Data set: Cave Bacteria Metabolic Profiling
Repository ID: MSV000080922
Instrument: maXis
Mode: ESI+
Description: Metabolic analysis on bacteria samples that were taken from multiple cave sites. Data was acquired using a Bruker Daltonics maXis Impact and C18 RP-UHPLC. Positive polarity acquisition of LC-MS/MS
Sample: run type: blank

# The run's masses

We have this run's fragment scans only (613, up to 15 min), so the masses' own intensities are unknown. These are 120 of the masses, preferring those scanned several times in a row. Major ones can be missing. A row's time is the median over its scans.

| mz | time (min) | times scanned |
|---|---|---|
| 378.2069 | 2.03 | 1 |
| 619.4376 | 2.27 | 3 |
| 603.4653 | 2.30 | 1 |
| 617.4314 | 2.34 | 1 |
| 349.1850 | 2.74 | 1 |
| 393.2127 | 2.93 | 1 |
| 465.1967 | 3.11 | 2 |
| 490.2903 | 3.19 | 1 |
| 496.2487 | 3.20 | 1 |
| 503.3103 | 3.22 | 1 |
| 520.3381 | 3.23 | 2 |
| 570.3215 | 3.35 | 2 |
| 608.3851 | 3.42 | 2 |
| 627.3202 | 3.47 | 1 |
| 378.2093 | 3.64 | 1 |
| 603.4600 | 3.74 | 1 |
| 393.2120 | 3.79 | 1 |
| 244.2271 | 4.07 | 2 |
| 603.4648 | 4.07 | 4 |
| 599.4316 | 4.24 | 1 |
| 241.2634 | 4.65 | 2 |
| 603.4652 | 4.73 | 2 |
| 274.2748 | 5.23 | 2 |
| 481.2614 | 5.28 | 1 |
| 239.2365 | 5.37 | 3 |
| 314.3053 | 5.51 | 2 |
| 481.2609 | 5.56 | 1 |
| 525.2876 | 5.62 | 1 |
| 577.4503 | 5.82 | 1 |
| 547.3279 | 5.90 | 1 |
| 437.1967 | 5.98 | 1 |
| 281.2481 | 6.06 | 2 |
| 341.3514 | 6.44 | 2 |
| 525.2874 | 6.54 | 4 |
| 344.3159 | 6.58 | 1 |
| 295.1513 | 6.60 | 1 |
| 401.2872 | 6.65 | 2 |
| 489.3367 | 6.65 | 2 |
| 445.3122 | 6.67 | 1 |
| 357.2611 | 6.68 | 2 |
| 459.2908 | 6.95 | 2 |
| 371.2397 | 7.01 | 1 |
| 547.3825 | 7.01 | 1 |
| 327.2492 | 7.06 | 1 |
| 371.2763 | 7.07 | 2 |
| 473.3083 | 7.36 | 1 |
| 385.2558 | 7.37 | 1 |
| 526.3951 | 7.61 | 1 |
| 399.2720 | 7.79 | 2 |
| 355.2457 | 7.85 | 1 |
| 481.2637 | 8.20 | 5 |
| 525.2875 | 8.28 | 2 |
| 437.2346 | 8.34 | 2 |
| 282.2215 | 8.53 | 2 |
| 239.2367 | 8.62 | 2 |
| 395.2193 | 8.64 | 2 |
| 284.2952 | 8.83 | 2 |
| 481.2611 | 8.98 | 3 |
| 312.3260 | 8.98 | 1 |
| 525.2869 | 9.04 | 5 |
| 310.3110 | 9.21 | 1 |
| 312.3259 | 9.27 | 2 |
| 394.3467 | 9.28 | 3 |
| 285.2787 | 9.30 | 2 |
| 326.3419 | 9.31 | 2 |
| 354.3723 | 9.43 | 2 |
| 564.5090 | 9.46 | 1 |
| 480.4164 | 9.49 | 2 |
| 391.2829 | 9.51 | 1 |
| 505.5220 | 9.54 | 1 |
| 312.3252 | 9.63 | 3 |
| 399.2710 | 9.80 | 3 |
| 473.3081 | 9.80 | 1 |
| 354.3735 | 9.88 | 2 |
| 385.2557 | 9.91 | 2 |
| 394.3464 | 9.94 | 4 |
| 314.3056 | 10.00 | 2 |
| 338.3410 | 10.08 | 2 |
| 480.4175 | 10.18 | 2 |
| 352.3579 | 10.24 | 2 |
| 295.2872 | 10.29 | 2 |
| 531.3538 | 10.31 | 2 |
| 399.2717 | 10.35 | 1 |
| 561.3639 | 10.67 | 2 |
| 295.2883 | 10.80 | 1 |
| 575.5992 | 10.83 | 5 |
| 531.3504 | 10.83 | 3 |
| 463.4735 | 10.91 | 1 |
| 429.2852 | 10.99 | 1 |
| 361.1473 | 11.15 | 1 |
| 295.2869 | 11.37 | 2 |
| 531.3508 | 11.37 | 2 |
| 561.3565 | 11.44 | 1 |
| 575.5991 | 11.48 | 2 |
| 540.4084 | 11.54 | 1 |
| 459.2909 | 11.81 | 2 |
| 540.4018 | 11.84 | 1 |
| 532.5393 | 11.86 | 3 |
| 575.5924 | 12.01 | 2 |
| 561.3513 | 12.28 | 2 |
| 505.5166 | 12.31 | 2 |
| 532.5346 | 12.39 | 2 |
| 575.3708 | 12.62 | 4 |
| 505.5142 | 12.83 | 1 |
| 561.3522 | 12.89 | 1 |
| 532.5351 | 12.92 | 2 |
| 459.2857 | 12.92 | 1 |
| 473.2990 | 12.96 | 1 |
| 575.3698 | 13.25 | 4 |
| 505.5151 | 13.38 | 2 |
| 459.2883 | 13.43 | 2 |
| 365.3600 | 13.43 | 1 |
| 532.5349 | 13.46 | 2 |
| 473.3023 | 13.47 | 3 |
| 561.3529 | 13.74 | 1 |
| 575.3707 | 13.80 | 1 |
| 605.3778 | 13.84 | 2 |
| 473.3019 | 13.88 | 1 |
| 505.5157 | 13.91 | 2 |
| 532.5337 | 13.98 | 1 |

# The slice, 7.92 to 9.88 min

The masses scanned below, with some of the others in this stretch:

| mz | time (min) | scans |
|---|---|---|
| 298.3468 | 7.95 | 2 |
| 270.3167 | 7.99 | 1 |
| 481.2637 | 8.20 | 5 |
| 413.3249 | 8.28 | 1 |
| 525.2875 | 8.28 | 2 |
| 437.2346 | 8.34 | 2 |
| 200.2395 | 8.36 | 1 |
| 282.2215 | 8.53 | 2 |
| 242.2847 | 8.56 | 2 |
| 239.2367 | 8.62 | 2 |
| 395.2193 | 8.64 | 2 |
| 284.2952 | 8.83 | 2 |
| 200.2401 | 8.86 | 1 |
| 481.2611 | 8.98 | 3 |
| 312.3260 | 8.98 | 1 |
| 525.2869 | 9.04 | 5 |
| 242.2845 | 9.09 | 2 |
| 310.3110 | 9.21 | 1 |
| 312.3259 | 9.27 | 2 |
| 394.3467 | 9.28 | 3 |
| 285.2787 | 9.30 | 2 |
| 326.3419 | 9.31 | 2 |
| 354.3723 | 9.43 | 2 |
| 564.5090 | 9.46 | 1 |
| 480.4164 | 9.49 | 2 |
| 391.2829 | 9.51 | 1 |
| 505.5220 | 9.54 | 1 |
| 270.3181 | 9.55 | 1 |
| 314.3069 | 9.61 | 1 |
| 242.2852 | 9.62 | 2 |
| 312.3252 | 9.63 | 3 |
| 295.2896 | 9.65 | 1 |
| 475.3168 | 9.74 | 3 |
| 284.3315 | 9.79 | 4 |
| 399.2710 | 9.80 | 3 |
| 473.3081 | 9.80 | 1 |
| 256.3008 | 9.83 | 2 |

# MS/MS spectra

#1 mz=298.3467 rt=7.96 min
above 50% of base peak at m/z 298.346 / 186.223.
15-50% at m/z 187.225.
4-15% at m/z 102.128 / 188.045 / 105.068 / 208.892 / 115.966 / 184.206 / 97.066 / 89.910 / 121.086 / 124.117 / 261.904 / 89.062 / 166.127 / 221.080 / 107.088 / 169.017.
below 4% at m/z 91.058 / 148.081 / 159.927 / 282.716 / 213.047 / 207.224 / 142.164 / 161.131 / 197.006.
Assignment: The ion is C20H44N+. Class: Organonitrogen compounds.
Peaks:
298.346 = precursor
186.223 = C12H28N+
184.206 = C12H26N+
102.128 = C6H16N+

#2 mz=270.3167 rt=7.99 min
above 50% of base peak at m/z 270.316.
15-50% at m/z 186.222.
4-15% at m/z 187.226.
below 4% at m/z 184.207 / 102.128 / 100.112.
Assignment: The ion is C18H40N+.
Peaks:
270.316 = precursor
186.222 = C12H28N+
184.207 = C12H26N+
102.128 = C6H16N+

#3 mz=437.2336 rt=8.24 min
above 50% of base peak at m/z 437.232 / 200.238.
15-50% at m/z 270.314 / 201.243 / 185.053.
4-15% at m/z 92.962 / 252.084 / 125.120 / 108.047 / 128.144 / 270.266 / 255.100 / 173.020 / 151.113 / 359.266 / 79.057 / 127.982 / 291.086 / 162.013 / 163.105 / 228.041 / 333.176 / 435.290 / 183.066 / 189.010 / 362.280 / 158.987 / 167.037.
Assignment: Fragments with one fitting formula: 128.144 C8H18N+. No confident formula. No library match.

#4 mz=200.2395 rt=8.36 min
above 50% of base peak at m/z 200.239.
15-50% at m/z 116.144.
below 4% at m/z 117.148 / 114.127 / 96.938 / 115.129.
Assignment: The ion is C13H30N+. Class: Organonitrogen compounds.
Peaks:
116.144 = C7H18N+
114.127 = C7H16N+

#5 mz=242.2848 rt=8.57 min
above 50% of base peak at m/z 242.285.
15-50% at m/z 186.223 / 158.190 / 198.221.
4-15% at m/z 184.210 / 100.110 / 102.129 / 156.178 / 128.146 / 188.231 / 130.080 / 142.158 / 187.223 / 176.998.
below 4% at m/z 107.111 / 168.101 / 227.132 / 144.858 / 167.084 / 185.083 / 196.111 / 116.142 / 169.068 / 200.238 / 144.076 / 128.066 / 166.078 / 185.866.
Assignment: The ion is C16H36N+.
Peaks:
242.285 = precursor
198.221 = C13H28N+
186.223 = C12H28N+
158.190 = C10H24N+
142.158 = C9H20N+
116.142 = C7H18N+
102.129 = C6H16N+
100.110 = C6H14N+

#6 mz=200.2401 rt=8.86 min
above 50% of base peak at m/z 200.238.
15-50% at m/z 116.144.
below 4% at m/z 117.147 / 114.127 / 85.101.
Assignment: The ion is C13H30N+.
Peaks:
116.144 = C7H18N+
114.127 = C7H16N+

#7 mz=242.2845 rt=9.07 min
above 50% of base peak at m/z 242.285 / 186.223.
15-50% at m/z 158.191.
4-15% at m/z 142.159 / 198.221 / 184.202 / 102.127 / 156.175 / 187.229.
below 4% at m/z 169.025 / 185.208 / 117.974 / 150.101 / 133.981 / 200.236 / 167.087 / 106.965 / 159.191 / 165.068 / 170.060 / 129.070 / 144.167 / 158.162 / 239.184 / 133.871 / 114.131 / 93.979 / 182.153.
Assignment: The ion is C16H36N+. Class: Organonitrogen compounds.
Peaks:
242.285 = precursor
198.221 = C13H28N+
186.223 = C12H28N+
158.191 = C10H24N+
156.175 = C10H22N+
142.159 = C9H20N+
102.127 = C6H16N+
Possible structures for C16H36N [M]+ (probability):
dibutyl-ethyl-hexylazanium, CCCCCC[N+](CC)(CCCC)CCCC, p=0.18
something else, p=0.82

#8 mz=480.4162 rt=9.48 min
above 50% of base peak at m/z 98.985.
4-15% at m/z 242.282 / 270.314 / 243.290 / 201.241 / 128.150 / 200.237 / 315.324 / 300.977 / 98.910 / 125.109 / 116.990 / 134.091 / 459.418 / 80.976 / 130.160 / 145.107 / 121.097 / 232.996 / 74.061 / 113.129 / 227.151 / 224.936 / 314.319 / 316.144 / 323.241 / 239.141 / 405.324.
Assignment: Fragments with one fitting formula: 130.160 C8H20N+, 125.109 C7H13N2+, 74.061 C3H8NO+. No confident formula. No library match.

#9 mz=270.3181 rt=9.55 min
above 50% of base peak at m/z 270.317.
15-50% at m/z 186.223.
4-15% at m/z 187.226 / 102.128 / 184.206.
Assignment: The ion is C18H40N+. Class: Organonitrogen compounds.
Peaks:
270.317 = precursor
186.223 = C12H28N+
184.206 = C12H26N+
102.128 = C6H16N+

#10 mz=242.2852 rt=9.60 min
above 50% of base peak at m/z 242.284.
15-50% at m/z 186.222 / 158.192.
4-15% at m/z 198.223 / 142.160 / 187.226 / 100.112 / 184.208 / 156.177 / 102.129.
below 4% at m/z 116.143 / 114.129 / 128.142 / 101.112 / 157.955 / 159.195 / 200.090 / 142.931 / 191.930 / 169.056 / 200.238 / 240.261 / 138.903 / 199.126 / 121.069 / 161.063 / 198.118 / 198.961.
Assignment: The ion is C16H36N+.
Peaks:
242.284 = precursor
198.223 = C13H28N+
186.222 = C12H28N+
184.208 = C12H26N+
158.192 = C10H24N+
142.160 = C9H20N+
128.142 = C8H18N+
116.143 = C7H18N+
114.129 = C7H16N+
102.129 = C6H16N+
100.112 = C6H14N+

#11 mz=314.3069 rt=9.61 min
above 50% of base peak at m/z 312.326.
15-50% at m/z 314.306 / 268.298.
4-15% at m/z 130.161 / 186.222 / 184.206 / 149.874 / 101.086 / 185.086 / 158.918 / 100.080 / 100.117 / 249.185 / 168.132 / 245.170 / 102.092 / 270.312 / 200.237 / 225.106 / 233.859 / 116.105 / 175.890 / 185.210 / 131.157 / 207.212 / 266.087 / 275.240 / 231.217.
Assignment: Tentative composition C19H40NO2+. This scan alone may not settle the call.

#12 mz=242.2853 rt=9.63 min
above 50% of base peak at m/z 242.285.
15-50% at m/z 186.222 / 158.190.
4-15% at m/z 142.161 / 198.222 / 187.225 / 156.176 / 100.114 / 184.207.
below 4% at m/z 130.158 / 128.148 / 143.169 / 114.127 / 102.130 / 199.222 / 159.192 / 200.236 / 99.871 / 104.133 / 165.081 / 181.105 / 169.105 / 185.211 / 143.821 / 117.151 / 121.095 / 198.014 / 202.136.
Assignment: The ion is C16H36N+.
Peaks:
242.285 = precursor
198.222 = C13H28N+
186.222 = C12H28N+
184.207 = C12H26N+
158.190 = C10H24N+
156.176 = C10H22N+
142.161 = C9H20N+
130.158 = C8H20N+
114.127 = C7H16N+
100.114 = C6H14N+
Possible structures for C16H36N [M]+ (probability):
dibutyl-ethyl-hexylazanium, CCCCCC[N+](CC)(CCCC)CCCC, p=0.18
something else, p=0.82

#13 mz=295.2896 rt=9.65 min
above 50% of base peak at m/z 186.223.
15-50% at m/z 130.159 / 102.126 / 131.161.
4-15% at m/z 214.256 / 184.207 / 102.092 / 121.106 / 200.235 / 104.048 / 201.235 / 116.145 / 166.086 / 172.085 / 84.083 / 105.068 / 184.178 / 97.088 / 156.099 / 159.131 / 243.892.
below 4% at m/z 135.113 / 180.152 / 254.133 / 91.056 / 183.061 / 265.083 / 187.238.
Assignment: No confident formula. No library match.

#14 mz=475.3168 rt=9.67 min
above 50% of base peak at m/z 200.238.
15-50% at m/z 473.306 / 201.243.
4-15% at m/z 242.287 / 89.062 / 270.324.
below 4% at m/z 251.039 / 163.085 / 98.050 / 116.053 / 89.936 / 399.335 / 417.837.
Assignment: Formula candidates: C27H43N2O5+, score 0.14. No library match.

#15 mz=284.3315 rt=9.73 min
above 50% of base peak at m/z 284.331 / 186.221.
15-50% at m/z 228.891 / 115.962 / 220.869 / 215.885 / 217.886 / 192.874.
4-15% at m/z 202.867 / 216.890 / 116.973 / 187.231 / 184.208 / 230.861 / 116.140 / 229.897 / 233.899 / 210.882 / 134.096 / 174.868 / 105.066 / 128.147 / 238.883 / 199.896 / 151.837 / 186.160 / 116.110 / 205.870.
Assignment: Tentative composition C19H42N+. Much of the strong signal is not assigned to this ion.

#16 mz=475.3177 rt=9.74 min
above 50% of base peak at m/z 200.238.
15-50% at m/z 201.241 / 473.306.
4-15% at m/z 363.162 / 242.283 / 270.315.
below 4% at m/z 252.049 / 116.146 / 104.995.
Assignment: Formula candidates: C27H43N2O5+, score 0.11. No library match.

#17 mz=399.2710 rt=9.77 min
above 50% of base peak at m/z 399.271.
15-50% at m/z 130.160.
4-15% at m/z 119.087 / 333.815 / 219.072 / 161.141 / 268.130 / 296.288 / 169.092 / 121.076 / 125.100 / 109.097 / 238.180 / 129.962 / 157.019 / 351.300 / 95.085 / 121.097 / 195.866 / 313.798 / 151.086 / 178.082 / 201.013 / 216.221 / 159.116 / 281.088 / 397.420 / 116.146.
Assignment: Fragments with one fitting formula: 161.141 C6H17N4O+, 130.160 C8H20N+. No confident formula. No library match.

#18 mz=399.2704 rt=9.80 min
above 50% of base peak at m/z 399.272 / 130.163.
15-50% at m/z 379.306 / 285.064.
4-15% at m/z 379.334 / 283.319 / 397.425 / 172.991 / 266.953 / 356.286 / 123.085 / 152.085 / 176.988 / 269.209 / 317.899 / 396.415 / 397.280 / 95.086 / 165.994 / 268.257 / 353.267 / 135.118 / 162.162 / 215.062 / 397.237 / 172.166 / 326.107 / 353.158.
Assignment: Losses from the precursor: CH2O2 to 353.267. Fragments with one fitting formula: 162.162 C7H20N3O+, 135.118 C10H15+, 95.086 C7H11+. No confident formula. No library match.

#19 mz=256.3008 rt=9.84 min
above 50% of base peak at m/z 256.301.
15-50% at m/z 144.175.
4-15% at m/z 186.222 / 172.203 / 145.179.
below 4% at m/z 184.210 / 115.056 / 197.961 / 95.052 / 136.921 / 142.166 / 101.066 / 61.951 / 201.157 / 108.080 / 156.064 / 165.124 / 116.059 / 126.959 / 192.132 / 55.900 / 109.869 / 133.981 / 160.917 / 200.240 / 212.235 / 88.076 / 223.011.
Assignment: Tentative composition C17H38N+. Class: Organonitrogen compounds.
Peaks:
256.301 = precursor
212.235 = C14H30N+
186.222 = C12H28N+
144.175 = C9H22N+

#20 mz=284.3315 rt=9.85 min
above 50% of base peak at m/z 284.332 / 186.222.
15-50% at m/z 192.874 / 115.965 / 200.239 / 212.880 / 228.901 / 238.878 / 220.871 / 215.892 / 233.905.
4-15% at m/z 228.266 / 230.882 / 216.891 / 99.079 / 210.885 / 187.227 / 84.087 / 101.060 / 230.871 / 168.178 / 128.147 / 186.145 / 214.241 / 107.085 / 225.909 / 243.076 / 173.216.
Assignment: Tentative composition C19H42N+. Much of the strong signal is not assigned to this ion.

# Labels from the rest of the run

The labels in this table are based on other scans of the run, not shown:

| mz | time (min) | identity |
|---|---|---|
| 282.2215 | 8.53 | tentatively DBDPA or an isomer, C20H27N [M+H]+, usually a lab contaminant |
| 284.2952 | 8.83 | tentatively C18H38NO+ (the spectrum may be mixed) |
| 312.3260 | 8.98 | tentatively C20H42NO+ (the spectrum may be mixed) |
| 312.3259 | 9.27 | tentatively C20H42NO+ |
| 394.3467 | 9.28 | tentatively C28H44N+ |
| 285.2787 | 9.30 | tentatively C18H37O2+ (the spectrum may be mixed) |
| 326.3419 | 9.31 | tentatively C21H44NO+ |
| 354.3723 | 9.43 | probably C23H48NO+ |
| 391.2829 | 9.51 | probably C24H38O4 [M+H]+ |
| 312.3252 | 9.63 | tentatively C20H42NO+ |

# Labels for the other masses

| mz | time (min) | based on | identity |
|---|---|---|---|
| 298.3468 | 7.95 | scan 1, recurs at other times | C20H44N+ (perhaps background, or a peak's tail) |
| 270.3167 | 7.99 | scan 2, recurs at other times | C18H40N+ (perhaps background, or a peak's tail) |
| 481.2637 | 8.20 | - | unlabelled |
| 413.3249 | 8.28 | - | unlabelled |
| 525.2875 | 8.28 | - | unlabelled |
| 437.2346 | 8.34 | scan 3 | unlabelled |
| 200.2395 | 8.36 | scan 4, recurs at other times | C13H30N+ (perhaps background, or a peak's tail) |
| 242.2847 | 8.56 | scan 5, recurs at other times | C16H36N+ (perhaps background, or a peak's tail) |
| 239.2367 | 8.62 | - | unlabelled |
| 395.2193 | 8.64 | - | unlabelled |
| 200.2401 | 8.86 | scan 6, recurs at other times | C13H30N+ (perhaps background, or a peak's tail) |
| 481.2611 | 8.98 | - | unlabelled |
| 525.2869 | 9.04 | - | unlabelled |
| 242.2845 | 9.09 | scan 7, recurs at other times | C16H36N+ (perhaps background, or a peak's tail) |
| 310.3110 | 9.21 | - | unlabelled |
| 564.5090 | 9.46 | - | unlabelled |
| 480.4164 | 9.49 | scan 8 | unlabelled |
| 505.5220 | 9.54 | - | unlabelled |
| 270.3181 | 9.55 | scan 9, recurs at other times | C18H40N+ (perhaps background, or a peak's tail) |
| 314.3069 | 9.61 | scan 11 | tentatively C19H40NO2+ |
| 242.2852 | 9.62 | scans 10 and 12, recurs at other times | C16H36N+ (perhaps background, or a peak's tail) |
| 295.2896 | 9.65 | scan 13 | unlabelled |
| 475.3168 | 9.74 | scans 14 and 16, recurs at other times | unlabelled (perhaps background, or a peak's tail) |
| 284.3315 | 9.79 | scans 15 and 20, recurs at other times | tentatively C19H42N+ (the spectrum may be mixed) (perhaps background, or a peak's tail) |
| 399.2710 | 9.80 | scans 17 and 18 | unlabelled |
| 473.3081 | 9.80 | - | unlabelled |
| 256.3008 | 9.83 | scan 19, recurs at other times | tentatively C17H38N+ (perhaps background, or a peak's tail) |